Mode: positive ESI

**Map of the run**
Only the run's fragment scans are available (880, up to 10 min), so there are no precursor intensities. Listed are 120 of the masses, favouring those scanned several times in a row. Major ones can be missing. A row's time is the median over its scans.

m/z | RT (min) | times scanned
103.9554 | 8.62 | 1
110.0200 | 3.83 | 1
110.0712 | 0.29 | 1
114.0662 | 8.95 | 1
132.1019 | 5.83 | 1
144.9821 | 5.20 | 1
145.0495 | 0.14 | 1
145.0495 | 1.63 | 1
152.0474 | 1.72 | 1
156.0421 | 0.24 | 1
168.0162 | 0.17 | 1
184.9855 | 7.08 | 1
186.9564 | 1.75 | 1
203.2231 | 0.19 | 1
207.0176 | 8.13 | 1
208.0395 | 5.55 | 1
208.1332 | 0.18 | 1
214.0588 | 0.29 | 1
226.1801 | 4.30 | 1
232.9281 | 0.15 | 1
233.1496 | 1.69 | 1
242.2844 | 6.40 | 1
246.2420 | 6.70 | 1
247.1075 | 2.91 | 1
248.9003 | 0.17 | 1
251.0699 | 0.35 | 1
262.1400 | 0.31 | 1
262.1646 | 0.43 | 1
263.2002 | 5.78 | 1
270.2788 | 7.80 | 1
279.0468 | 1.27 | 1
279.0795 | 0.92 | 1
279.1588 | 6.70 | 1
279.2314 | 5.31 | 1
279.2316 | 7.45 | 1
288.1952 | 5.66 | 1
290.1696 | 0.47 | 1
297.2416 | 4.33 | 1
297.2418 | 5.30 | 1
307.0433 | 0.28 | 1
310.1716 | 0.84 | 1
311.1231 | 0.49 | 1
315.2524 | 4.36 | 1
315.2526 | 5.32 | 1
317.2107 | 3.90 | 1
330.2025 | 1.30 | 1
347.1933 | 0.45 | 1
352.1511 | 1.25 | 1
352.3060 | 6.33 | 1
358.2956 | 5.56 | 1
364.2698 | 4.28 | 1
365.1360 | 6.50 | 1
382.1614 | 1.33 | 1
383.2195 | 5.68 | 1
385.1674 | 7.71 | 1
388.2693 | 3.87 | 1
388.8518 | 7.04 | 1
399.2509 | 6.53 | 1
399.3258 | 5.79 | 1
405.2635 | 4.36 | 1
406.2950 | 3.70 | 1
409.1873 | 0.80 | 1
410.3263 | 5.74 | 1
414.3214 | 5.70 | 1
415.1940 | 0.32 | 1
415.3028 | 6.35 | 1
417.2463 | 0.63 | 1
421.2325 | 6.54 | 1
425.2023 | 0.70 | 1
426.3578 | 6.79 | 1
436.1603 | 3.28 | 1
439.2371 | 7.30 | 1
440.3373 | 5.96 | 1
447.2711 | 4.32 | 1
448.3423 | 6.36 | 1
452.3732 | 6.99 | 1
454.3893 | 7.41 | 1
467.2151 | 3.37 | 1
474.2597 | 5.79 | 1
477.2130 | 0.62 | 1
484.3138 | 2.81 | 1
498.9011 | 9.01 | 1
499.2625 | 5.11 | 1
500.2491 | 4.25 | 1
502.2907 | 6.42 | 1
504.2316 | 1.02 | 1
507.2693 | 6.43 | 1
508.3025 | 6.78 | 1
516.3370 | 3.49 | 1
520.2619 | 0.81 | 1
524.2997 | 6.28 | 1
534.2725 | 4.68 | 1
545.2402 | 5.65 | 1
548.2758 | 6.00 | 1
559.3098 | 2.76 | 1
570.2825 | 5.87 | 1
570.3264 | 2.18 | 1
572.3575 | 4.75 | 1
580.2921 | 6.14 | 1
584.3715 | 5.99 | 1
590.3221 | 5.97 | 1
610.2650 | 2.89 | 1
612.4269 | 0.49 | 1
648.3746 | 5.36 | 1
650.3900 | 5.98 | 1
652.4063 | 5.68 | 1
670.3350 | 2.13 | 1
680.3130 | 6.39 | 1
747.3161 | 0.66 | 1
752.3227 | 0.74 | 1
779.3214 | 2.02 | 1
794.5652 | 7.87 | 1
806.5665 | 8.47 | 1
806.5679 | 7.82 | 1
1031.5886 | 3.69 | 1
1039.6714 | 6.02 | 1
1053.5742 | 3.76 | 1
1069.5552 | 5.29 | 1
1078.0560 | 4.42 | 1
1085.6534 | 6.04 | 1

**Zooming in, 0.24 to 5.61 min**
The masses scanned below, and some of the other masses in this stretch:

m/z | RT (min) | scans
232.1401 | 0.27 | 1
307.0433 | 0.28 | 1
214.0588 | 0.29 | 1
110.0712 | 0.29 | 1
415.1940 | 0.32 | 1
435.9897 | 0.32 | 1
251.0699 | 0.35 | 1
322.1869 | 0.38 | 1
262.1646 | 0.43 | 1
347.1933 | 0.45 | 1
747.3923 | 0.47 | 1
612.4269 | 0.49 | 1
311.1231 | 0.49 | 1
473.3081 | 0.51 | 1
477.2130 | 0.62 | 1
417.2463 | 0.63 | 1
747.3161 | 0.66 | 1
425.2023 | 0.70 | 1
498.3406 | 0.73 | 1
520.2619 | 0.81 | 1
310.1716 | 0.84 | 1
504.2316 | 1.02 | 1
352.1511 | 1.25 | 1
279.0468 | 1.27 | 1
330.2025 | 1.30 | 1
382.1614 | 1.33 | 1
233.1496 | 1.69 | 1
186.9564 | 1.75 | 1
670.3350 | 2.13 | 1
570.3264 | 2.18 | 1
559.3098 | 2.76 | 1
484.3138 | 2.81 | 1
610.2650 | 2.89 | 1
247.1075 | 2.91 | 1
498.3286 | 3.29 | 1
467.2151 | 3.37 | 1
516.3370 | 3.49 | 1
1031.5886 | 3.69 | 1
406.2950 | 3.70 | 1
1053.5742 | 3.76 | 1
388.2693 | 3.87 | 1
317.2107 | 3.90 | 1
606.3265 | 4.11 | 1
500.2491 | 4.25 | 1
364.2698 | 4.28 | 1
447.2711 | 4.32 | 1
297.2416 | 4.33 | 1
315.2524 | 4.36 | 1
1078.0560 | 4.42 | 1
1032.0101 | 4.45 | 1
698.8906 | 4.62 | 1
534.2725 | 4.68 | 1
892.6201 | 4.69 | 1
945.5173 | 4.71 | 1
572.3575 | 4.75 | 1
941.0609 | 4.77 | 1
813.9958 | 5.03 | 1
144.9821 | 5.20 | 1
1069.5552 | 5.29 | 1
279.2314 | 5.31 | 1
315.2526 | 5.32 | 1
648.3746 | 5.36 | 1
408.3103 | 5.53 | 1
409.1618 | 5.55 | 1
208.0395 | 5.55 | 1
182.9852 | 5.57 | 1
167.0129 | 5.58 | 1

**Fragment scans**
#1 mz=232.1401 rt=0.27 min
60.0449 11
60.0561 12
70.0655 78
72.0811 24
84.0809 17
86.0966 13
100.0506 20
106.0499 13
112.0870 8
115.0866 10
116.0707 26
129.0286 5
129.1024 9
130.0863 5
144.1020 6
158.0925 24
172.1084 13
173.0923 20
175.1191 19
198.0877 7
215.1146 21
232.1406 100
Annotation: Tentatively Gly-Arg, N=C(N)NCCCC(NC(=O)CN)C(=O)O or a related isomer (C8H17N5O3, [M+H]+). Likely class: Carboxylic acids and derivatives.
Annotated peaks:
  60.0449: C2H6NO+
  70.0655: C4H8N+
  72.0811: C4H10N+
  84.0809: C5H10N+
  86.0966: C5H12N+
  100.0506: C3H6N3O+
  106.0499: C3H8NO3+
  112.0870: C5H10N3+
  115.0866: C5H11N2O+
  116.0707: C5H10NO2+
  129.1024: C6H13N2O+
  130.0863: C6H12NO2+
  158.0925: C6H12N3O2+
  172.1084: C7H14N3O2+
  173.0923: C7H13N2O3+
  175.1191: C6H15N4O2+
  215.1146: C8H15N4O3+
  232.1406: precursor

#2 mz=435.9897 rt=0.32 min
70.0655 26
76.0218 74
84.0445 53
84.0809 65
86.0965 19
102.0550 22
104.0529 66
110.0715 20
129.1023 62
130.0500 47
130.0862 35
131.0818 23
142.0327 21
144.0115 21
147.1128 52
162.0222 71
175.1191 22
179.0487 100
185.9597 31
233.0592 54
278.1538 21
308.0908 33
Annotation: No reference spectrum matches. No confident formula. Fragments with one fitting formula: 147.1128 C6H15N2O2+, 131.0818 C5H11N2O2+, 130.0862 C6H12NO2+, 130.0500 C5H8NO3+, 129.1023 C6H13N2O+, 110.0715 C5H8N3+, 102.0550 C4H8NO2+, 86.0965 C5H12N+, 84.0809 C5H10N+, 84.0445 C4H6NO+, 70.0655 C4H8N+. Often a marker: 110.0715 (histidine immonium), 84.0809 (lysine or pipecolate immonium), 84.0445 (glutamate or glutamine fragment); isomers are possible.

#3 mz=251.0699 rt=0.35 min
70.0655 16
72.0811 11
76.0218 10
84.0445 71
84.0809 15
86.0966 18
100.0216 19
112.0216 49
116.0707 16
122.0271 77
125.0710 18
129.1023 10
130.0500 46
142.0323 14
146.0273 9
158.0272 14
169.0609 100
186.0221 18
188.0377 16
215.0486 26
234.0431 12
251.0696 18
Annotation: Likely formula C8H14N2O5S ([M+H]+, ion C8H15N2O5S+).
Ranked candidates for C8H14N2O5S [M+H]+:
  gamma-Glutamylcysteine, NC(CCC(=O)NC(CS)C(=O)O)C(=O)O 22%
  glutamylcysteine, NC(CCC(=O)O)C(=O)NC(CS)C(=O)O 5%
  something else 73%
Annotated peaks:
  70.0655: C4H8N+
  72.0811: C4H10N+
  76.0218: C2H6NS+
  84.0445: C4H6NO+
  84.0809: C5H10N+
  86.0966: C5H12N+
  100.0216: C4H6NS+
  112.0216: C5H6NS+
  116.0707: C5H10NO2+
  122.0271: C3H8NO2S+
  125.0710: C6H9N2O+
  129.1023: C6H13N2O+
  130.0500: C5H8NO3+
  142.0323: C6H8NOS+
  146.0273: C5H8NO2S+
  158.0272: C6H8NO2S+
  169.0609: C7H9N2O3+
  186.0221: C7H8NO3S+
  188.0377: C7H10NO3S+
  215.0486: C8H11N2O3S+
  234.0431: C8H12NO5S+
  251.0696: precursor

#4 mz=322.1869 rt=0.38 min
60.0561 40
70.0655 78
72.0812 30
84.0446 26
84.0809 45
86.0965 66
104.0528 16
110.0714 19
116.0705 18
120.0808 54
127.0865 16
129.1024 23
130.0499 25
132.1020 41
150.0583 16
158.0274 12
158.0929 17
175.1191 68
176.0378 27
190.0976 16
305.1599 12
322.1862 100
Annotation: Tentatively N=C(N)NCCCC(NC(=O)C(N)Cc1ccccc1)C(=O)O or a related isomer (C15H23N5O3, [M+H]+).
Ranked candidates for C15H23N5O3 [M+H]+:
  N=C(N)NCCCC(NC(=O)C(N)Cc1ccccc1)C(=O)O 11%
  something else 89%
Annotated peaks:
  70.0655: C4H8N+
  72.0812: C4H10N+
  84.0446: C4H6NO+
  84.0809: C5H10N+
  86.0965: C5H12N+
  110.0714: C5H8N3+
  116.0705: C5H10NO2+
  120.0808: C8H10N+
  127.0865: C6H11N2O+
  129.1024: C6H13N2O+
  130.0499: C5H8NO3+
  132.1020: C6H14NO2+
  158.0929: C6H12N3O2+
  175.1191: C6H15N4O2+
  190.0976: C10H12N3O+
  305.1599: C15H21N4O3+
  322.1862: precursor

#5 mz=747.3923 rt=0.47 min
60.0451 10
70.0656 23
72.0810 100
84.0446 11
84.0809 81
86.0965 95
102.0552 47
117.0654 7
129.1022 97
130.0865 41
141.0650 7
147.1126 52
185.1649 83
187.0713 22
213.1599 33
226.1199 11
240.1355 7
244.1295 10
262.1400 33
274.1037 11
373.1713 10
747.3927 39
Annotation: Tentatively CC(C)CC(NC(=O)C(N)C(C)C)C(=O)NC(CO)C(=O)NCC(=O)NC(CCC(=O)O)C(=O)NC(CC(=O)O)C(=O)NC(CCCCN)C(=O)O or a related isomer (C31H54N8O13, [M+H]+).
Ranked candidates for C31H54N8O13 [M+H]+:
  CC(C)CC(NC(=O)C(N)C(C)C)C(=O)NC(CO)C(=O)NCC(=O)NC(CCC(=O)O)C(=O)NC(CC(=O)O)C(=O)NC(CCCCN)C(=O)O 33%
  something else 67%
Annotated peaks:
  60.0451: C2H6NO+
  70.0656: C4H8N+
  72.0810: C4H10N+
  84.0446: C4H6NO+
  84.0809: C5H10N+
  86.0965: C5H12N+
  102.0552: C4H8NO2+
  117.0654: C4H9N2O2+
  129.1022: C6H13N2O+
  130.0865: C6H12NO2+
  147.1126: C6H15N2O2+
  185.1649: C10H21N2O+
  187.0713: C7H11N2O4+
  213.1599: C11H21N2O2+
  226.1199: C12H18O4+•
  244.1295: C10H18N3O4+
  262.1400: C10H20N3O5+
  274.1037: C10H16N3O6+
  747.3927: precursor

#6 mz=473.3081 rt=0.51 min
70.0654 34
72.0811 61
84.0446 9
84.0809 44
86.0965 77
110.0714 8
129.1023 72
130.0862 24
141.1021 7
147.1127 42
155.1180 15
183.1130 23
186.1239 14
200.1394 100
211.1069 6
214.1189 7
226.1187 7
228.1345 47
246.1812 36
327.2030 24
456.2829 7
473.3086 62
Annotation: Likely formula C21H40N6O6 ([M+H]+, ion C21H41N6O6+). Likely class: Polypeptides.
Ranked candidates for C21H40N6O6 [M+H]+:
  CC(C)CC(NC(=O)C(N)CC(N)=O)C(=O)NC(C(=O)NC(CCCCN)C(=O)O)C(C)C (in silico) 17%
  CCC(C)C(NC(=O)C(N)CC(N)=O)C(=O)NC(C(=O)NC(CCCCN)C(=O)O)C(C)C (in silico) 5%
  something else 78%
Annotated peaks:
  70.0654: C4H8N+
  72.0811: C4H10N+
  84.0446: C4H6NO+
  84.0809: C5H10N+
  86.0965: C5H12N+
  110.0714: C5H8N3+
  129.1023: C6H13N2O+
  130.0862: C6H12NO2+
  141.1021: C7H13N2O+
  147.1127: C6H15N2O2+
  155.1180: C8H15N2O+
  183.1130: C9H15N2O2+
  186.1239: C8H16N3O2+
  200.1394: C9H18N3O2+
  214.1189: C9H16N3O3+
  226.1187: C10H16N3O3+
  228.1345: C10H18N3O3+
  246.1812: C11H24N3O3+
  327.2030: C15H27N4O4+
  456.2829: C21H38N5O6+
  473.3086: precursor

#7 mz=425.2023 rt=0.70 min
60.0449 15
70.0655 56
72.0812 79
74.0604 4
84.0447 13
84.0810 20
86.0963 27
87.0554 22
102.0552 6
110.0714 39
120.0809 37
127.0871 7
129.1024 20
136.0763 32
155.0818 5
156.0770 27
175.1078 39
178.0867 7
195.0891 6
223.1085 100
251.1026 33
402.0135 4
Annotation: Likely formula C19H28N4O7 ([M+H]+, ion C19H29N4O7+). Likely class: Polypeptides.
Ranked candidates for C19H28N4O7 [M+H]+:
  CC(C)C(NC(=O)C(Cc1ccc(O)cc1)NC(=O)C(N)CO)C(=O)NCC(=O)O (in silico) 20%
  something else 80%
Annotated peaks:
  60.0449: C2H6NO+
  70.0655: C4H8N+
  72.0812: C4H10N+
  84.0447: C4H6NO+
  84.0810: C5H10N+
  86.0963: C5H12N+
  87.0554: C3H7N2O+
  102.0552: C4H8NO2+
  110.0714: C5H8N3+
  120.0809: C8H10N+
  127.0871: C6H11N2O+
  129.1024: C6H13N2O+
  136.0763: C8H10NO+
  155.0818: C7H11N2O2+
  156.0770: C6H10N3O2+
  175.1078: C7H15N2O3+
  178.0867: C10H12NO2+
  223.1085: C11H15N2O3+
  251.1026: C12H15N2O4+

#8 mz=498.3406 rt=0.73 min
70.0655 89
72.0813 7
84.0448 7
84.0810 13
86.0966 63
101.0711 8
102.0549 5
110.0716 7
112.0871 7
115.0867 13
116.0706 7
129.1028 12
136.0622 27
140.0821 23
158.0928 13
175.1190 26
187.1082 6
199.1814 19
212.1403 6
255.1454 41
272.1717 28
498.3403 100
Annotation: The ion is C23H44N7O5+. Likely class: Polypeptides.
Annotated peaks:
  70.0655: C4H8N+
  72.0813: C4H10N+
  84.0448: C4H6NO+
  84.0810: C5H10N+
  86.0966: C5H12N+
  101.0711: C4H9N2O+
  102.0549: C4H8NO2+
  110.0716: C5H8N3+
  112.0871: C5H10N3+
  115.0867: C5H11N2O+
  116.0706: C5H10NO2+
  129.1028: C6H13N2O+
  136.0622: C5H6N5+
  140.0821: C6H10N3O+
  158.0928: C6H12N3O2+
  175.1190: C6H15N4O2+
  187.1082: C8H15N2O3+
  199.1814: C11H23N2O+
  212.1403: C10H18N3O2+
  255.1454: C11H19N4O3+
  272.1717: C11H22N5O3+
  498.3403: precursor

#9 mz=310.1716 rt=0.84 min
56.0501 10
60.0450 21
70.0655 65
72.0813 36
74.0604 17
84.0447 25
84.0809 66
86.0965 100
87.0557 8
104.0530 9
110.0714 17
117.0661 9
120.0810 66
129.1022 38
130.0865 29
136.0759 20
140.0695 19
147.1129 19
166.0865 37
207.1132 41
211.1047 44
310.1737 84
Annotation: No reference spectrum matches. No confident formula. Fragments with one fitting formula: 147.1129 C6H15N2O2+, 117.0661 C4H9N2O2+, 110.0714 C5H8N3+, 87.0557 C3H7N2O+, 86.0965 C5H12N+, 84.0809 C5H10N+, 84.0447 C4H6NO+, 74.0604 C3H8NO+, 72.0813 C4H10N+, 70.0655 C4H8N+, 60.0450 C2H6NO+, 56.0501 C3H6N+. Often a marker: 110.0714 (histidine immonium), 86.0965 (leucine or isoleucine immonium), 84.0809 (lysine or pipecolate immonium); isomers are possible.

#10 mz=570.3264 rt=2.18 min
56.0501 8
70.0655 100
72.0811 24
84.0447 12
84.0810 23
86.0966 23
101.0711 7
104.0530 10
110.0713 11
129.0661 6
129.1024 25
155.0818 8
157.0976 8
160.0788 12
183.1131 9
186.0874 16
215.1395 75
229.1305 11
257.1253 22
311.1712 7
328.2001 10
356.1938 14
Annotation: Best ion formula, uncertain: C25H44N7O8+.
Annotated peaks:
  56.0501: C3H6N+
  70.0655: C4H8N+
  72.0811: C4H10N+
  84.0447: C4H6NO+
  84.0810: C5H10N+
  86.0966: C5H12N+
  101.0711: C4H9N2O+
  110.0713: C5H8N3+
  129.0661: C5H9N2O2+
  129.1024: C6H13N2O+
  155.0818: C7H11N2O2+
  157.0976: C7H13N2O2+
  183.1131: C9H15N2O2+
  186.0874: C7H12N3O3+
  215.1395: C10H19N2O3+
  229.1305: C9H17N4O3+
  257.1253: C10H17N4O4+
  356.1938: C15H26N5O5+

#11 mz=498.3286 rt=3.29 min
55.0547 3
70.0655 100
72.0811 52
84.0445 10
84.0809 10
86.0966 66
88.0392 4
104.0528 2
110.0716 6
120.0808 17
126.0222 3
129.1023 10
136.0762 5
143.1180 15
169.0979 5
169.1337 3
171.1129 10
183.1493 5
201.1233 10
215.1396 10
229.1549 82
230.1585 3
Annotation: Tentatively CCC(C)C(N)C(=O)NC(C(=O)N1CCCC1C(=O)NC(C(=O)NC(C)C(=O)O)C(C)C)C(C)C or a related isomer (C24H43N5O6, [M+H]+). Likely class: Polypeptides.
Annotated peaks:
  70.0655: C4H8N+
  72.0811: C4H10N+
  84.0445: C4H6NO+
  84.0809: C5H10N+
  86.0966: C5H12N+
  110.0716: C5H8N3+
  120.0808: C8H10N+
  129.1023: C6H13N2O+
  136.0762: C8H10NO+
  143.1180: C7H15N2O+
  169.0979: C8H13N2O2+
  171.1129: C8H15N2O2+
  183.1493: C10H19N2O+
  201.1233: C9H17N2O3+
  215.1396: C10H19N2O3+
  229.1549: C11H21N2O3+

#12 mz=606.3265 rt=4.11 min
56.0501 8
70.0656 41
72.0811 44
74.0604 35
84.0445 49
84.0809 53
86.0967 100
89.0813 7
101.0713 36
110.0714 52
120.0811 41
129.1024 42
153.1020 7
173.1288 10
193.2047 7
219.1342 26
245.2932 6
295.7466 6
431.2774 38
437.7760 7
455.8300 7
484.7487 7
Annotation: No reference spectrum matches. No confident formula. Fragments with one fitting formula: 173.1288 C8H17N2O2+, 129.1024 C6H13N2O+, 120.0811 C8H10N+, 110.0714 C5H8N3+, 101.0713 C4H9N2O+, 86.0967 C5H12N+, 84.0809 C5H10N+, 84.0445 C4H6NO+, 74.0604 C3H8NO+, 72.0811 C4H10N+, 70.0656 C4H8N+, 56.0501 C3H6N+. Often a marker: 120.0811 (phenylalanine immonium), 110.0714 (histidine immonium), 86.0967 (leucine or isoleucine immonium); isomers are possible.

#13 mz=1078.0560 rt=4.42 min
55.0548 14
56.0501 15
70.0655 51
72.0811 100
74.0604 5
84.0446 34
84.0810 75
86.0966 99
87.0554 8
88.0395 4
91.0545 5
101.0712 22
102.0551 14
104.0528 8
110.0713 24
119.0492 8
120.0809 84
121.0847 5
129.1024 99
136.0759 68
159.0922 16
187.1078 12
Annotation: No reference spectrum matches. No confident formula. Fragments with one fitting formula: 159.0922 C10H11N2+, 136.0759 C8H10NO+, 129.1024 C6H13N2O+, 120.0809 C8H10N+, 110.0713 C5H8N3+, 102.0551 C4H8NO2+, 101.0712 C4H9N2O+, 87.0554 C3H7N2O+, 86.0966 C5H12N+, 84.0810 C5H10N+, 84.0446 C4H6NO+, 74.0604 C3H8NO+, 72.0811 C4H10N+, 70.0655 C4H8N+, 56.0501 C3H6N+, 55.0548 C4H7+. Often a marker: 159.0922 (tryptophan immonium), 136.0759 (tyrosine immonium), 120.0809 (phenylalanine immonium); isomers are possible.

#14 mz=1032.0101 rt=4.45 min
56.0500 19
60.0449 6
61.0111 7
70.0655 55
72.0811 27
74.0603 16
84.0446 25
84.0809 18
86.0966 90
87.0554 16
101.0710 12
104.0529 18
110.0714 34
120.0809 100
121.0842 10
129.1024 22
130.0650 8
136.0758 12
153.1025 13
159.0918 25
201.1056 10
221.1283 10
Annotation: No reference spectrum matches. No confident formula. Fragments with one fitting formula: 159.0918 C10H11N2+, 153.1025 C8H13N2O+, 136.0758 C8H10NO+, 130.0650 C9H8N+, 129.1024 C6H13N2O+, 120.0809 C8H10N+, 110.0714 C5H8N3+, 101.0710 C4H9N2O+, 87.0554 C3H7N2O+, 86.0966 C5H12N+, 84.0809 C5H10N+, 84.0446 C4H6NO+, 74.0603 C3H8NO+, 72.0811 C4H10N+, 70.0655 C4H8N+, 60.0449 C2H6NO+, 56.0500 C3H6N+. Often a marker: 159.0918 (tryptophan immonium), 120.0809 (phenylalanine immonium), 110.0714 (histidine immonium); isomers are possible.

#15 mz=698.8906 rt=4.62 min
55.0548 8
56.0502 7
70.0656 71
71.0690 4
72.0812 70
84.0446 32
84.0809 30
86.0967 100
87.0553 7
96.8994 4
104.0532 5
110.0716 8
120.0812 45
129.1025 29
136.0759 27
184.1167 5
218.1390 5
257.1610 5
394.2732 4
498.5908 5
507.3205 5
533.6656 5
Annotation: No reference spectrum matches. No confident formula. Fragments with one fitting formula: 136.0759 C8H10NO+, 129.1025 C6H13N2O+, 120.0812 C8H10N+, 87.0553 C3H7N2O+, 86.0967 C5H12N+, 84.0809 C5H10N+, 84.0446 C4H6NO+, 72.0812 C4H10N+, 70.0656 C4H8N+, 56.0502 C3H6N+, 55.0548 C4H7+. Often a marker: 136.0759 (tyrosine immonium), 120.0812 (phenylalanine immonium), 86.0967 (leucine or isoleucine immonium); isomers are possible.

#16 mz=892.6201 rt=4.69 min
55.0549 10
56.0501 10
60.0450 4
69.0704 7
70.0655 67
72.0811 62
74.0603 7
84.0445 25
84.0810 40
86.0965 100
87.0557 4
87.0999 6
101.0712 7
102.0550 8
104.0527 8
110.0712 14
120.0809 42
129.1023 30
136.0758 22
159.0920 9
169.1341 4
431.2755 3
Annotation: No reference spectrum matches. No confident formula. Fragments with one fitting formula: 159.0920 C10H11N2+, 136.0758 C8H10NO+, 129.1023 C6H13N2O+, 120.0809 C8H10N+, 110.0712 C5H8N3+, 102.0550 C4H8NO2+, 101.0712 C4H9N2O+, 86.0965 C5H12N+, 84.0810 C5H10N+, 84.0445 C4H6NO+, 74.0603 C3H8NO+, 72.0811 C4H10N+, 70.0655 C4H8N+, 69.0704 C5H9+, 56.0501 C3H6N+, 55.0549 C4H7+. Often a marker: 136.0758 (tyrosine immonium), 120.0809 (phenylalanine immonium), 86.0965 (leucine or isoleucine immonium); isomers are possible.

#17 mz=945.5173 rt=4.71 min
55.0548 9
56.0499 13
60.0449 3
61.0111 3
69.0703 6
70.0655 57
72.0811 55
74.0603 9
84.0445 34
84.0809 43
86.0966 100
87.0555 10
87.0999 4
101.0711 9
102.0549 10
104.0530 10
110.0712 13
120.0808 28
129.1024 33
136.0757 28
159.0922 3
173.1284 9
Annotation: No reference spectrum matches. No confident formula. Fragments with one fitting formula: 173.1284 C8H17N2O2+, 136.0757 C8H10NO+, 129.1024 C6H13N2O+, 120.0808 C8H10N+, 110.0712 C5H8N3+, 102.0549 C4H8NO2+, 101.0711 C4H9N2O+, 87.0555 C3H7N2O+, 86.0966 C5H12N+, 84.0809 C5H10N+, 84.0445 C4H6NO+, 74.0603 C3H8NO+, 72.0811 C4H10N+, 70.0655 C4H8N+, 69.0703 C5H9+, 56.0499 C3H6N+, 55.0548 C4H7+. Often a marker: 136.0757 (tyrosine immonium), 120.0808 (phenylalanine immonium), 86.0966 (leucine or isoleucine immonium); isomers are possible.

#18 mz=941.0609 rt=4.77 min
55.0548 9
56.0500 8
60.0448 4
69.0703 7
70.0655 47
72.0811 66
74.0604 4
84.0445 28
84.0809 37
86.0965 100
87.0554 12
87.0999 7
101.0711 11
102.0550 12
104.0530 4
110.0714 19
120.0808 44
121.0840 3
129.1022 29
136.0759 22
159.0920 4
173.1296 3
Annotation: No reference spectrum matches. No confident formula. Fragments with one fitting formula: 136.0759 C8H10NO+, 129.1022 C6H13N2O+, 120.0808 C8H10N+, 110.0714 C5H8N3+, 102.0550 C4H8NO2+, 101.0711 C4H9N2O+, 87.0554 C3H7N2O+, 86.0965 C5H12N+, 84.0809 C5H10N+, 84.0445 C4H6NO+, 72.0811 C4H10N+, 70.0655 C4H8N+, 69.0703 C5H9+, 56.0500 C3H6N+, 55.0548 C4H7+. Often a marker: 136.0759 (tyrosine immonium), 120.0808 (phenylalanine immonium), 110.0714 (histidine immonium); isomers are possible.

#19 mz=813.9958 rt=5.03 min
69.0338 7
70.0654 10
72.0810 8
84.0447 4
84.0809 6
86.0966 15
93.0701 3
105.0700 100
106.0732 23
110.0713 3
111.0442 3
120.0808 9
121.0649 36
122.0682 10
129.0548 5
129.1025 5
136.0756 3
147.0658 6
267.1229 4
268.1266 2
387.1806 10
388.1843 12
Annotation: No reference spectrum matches. No confident formula. Fragments with one fitting formula: 129.1025 C6H13N2O+, 121.0649 C8H9O+, 120.0808 C8H10N+, 105.0700 C8H9+, 86.0966 C5H12N+, 84.0809 C5H10N+, 72.0810 C4H10N+, 70.0654 C4H8N+, 69.0338 C4H5O+. Often a marker: 86.0966 (leucine or isoleucine immonium); isomers are possible.

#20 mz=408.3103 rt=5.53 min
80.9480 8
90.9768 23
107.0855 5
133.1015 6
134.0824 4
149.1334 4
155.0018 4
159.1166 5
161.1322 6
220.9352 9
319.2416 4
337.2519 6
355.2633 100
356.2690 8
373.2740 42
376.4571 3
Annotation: Tentatively 7alpha-hydroxy-3-oxo-5beta-cholan-24-oate, CC(CCC(=O)O)C1CCC2C3C(O)CC4CC(=O)CCC4(C)C3CCC12C or a related isomer (C24H38O4, [M+NH4]+). Likely class: Steroids and steroid derivatives.
Ranked candidates for C24H38O4 [M+NH4]+:
  7alpha-hydroxy-3-oxo-5beta-cholan-24-oate, CC(CCC(=O)O)C1CCC2C3C(O)CC4CC(=O)CCC4(C)C3CCC12C 25%
  Apocholic acid, CC(CCC(=O)O)C1CCC2=C3CCC4CC(O)CCC4(C)C3CC(O)C21C 25%
  3beta,6beta-Dihydroxychol-4-en-24-oic Acid, CC(CCC(=O)O)C1CCC2C3CC(O)C4=CC(O)CCC4(C)C3CCC12C 8%
  something else 42%
Annotated peaks:
  107.0855: C8H11+
  133.1015: C10H13+
  159.1166: C12H15+
  161.1322: C12H17+
  337.2519: C24H33O+
  355.2633: C24H35O2+
  373.2740: C24H37O3+

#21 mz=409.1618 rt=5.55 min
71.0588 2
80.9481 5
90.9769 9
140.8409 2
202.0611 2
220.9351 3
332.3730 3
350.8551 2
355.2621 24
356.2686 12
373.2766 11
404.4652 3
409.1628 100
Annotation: The ion is C22H26NaO6+. This ion alone may not settle the call.

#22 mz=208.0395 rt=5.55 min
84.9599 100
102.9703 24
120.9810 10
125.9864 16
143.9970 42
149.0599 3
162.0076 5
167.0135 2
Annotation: Reads as calcium adduct ion (CaC7H10N3O2+).

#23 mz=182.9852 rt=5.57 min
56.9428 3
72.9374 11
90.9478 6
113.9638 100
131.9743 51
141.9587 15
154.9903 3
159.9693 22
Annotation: Likely inorganic or metal-containing ion.

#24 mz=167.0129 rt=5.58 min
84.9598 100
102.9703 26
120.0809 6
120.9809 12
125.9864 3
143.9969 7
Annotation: Likely inorganic or metal-containing ion.

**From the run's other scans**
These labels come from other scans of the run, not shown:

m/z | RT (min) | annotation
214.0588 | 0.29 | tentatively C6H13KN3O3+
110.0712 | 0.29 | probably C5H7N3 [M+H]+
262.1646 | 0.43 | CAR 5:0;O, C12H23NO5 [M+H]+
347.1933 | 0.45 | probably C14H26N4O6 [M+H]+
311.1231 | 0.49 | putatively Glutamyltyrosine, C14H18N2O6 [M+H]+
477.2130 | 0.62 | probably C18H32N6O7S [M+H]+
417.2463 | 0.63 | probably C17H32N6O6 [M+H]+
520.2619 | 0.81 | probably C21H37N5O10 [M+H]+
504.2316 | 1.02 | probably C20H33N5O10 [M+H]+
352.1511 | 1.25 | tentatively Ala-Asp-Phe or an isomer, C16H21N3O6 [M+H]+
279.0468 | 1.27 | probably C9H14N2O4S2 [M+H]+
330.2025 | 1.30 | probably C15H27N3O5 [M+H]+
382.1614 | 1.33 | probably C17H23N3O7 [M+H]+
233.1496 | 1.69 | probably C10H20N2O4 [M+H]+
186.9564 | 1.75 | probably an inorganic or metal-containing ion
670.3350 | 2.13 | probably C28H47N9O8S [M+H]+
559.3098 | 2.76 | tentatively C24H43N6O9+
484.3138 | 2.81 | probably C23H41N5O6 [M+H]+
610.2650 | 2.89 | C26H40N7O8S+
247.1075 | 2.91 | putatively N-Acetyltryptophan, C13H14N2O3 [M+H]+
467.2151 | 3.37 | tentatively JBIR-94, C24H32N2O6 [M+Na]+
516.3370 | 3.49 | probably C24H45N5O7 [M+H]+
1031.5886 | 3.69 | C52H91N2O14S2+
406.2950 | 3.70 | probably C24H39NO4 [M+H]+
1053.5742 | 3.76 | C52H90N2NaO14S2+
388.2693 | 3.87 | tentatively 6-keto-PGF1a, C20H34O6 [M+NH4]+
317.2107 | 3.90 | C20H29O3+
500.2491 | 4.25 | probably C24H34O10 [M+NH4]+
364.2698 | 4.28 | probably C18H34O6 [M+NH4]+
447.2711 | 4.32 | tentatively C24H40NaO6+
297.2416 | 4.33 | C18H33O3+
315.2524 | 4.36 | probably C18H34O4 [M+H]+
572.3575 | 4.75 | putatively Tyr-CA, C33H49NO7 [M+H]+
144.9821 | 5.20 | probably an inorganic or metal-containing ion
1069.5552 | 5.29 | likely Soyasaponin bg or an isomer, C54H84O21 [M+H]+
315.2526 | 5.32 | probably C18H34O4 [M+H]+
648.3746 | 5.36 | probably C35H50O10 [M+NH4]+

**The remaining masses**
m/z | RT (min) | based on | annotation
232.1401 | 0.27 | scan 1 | tentatively Gly-Arg or an isomer, C8H17N5O3 [M+H]+
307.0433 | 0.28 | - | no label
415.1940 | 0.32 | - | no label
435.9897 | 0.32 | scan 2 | no label
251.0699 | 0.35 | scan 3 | probably C8H14N2O5S [M+H]+
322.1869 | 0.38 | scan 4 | tentatively N=C(N)NCCCC(NC(=O)C(N)Cc1ccccc1)C(=O)O or an isomer, C15H23N5O3 [M+H]+
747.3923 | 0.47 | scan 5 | tentatively CC(C)CC(NC(=O)C(N)C(C)C)C(=O)NC(CO)C(=O)NCC(=O)NC(CCC(=O)O)C(=O)NC(CC(=O)O)C(=O)NC(CCCCN)C(=O)O or an isomer, C31H54N8O13 [M+H]+
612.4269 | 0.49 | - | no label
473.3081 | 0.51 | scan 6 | probably C21H40N6O6 [M+H]+
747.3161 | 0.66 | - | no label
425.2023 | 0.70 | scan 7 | probably C19H28N4O7 [M+H]+
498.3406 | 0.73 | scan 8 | C23H44N7O5+
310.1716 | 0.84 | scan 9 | no label
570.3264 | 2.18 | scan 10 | tentatively C25H44N7O8+
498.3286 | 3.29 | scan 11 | tentatively CCC(C)C(N)C(=O)NC(C(=O)N1CCCC1C(=O)NC(C(=O)NC(C)C(=O)O)C(C)C)C(C)C or an isomer, C24H43N5O6 [M+H]+
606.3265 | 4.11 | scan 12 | no label
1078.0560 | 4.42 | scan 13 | no label
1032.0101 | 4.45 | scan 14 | no label
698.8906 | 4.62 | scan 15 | no label
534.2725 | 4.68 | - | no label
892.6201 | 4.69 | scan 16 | no label
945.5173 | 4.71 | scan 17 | no label
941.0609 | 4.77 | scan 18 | no label
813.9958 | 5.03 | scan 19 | no label
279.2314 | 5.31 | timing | probably [M+H-2H2O]+ of the molecule that gives 315.2526 (C18H34O4)
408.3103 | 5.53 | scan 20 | tentatively 7alpha-hydroxy-3-oxo-5beta-cholan-24-oate or an isomer, C24H38O4 [M+NH4]+
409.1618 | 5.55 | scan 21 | probably C22H26NaO6+
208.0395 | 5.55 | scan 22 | probably a calcium adduct ion
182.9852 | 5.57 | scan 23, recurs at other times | probably an inorganic or metal-containing ion (perhaps background, or a peak's tail)
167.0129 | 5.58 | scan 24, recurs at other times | probably an inorganic or metal-containing ion (perhaps background, or a peak's tail)

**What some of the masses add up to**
- At 5.32 min, 2 masses probably come from one molecule, C18H34O4: 315.2526 [M+H]+ and 279.2314 [M+H-2H2O]+.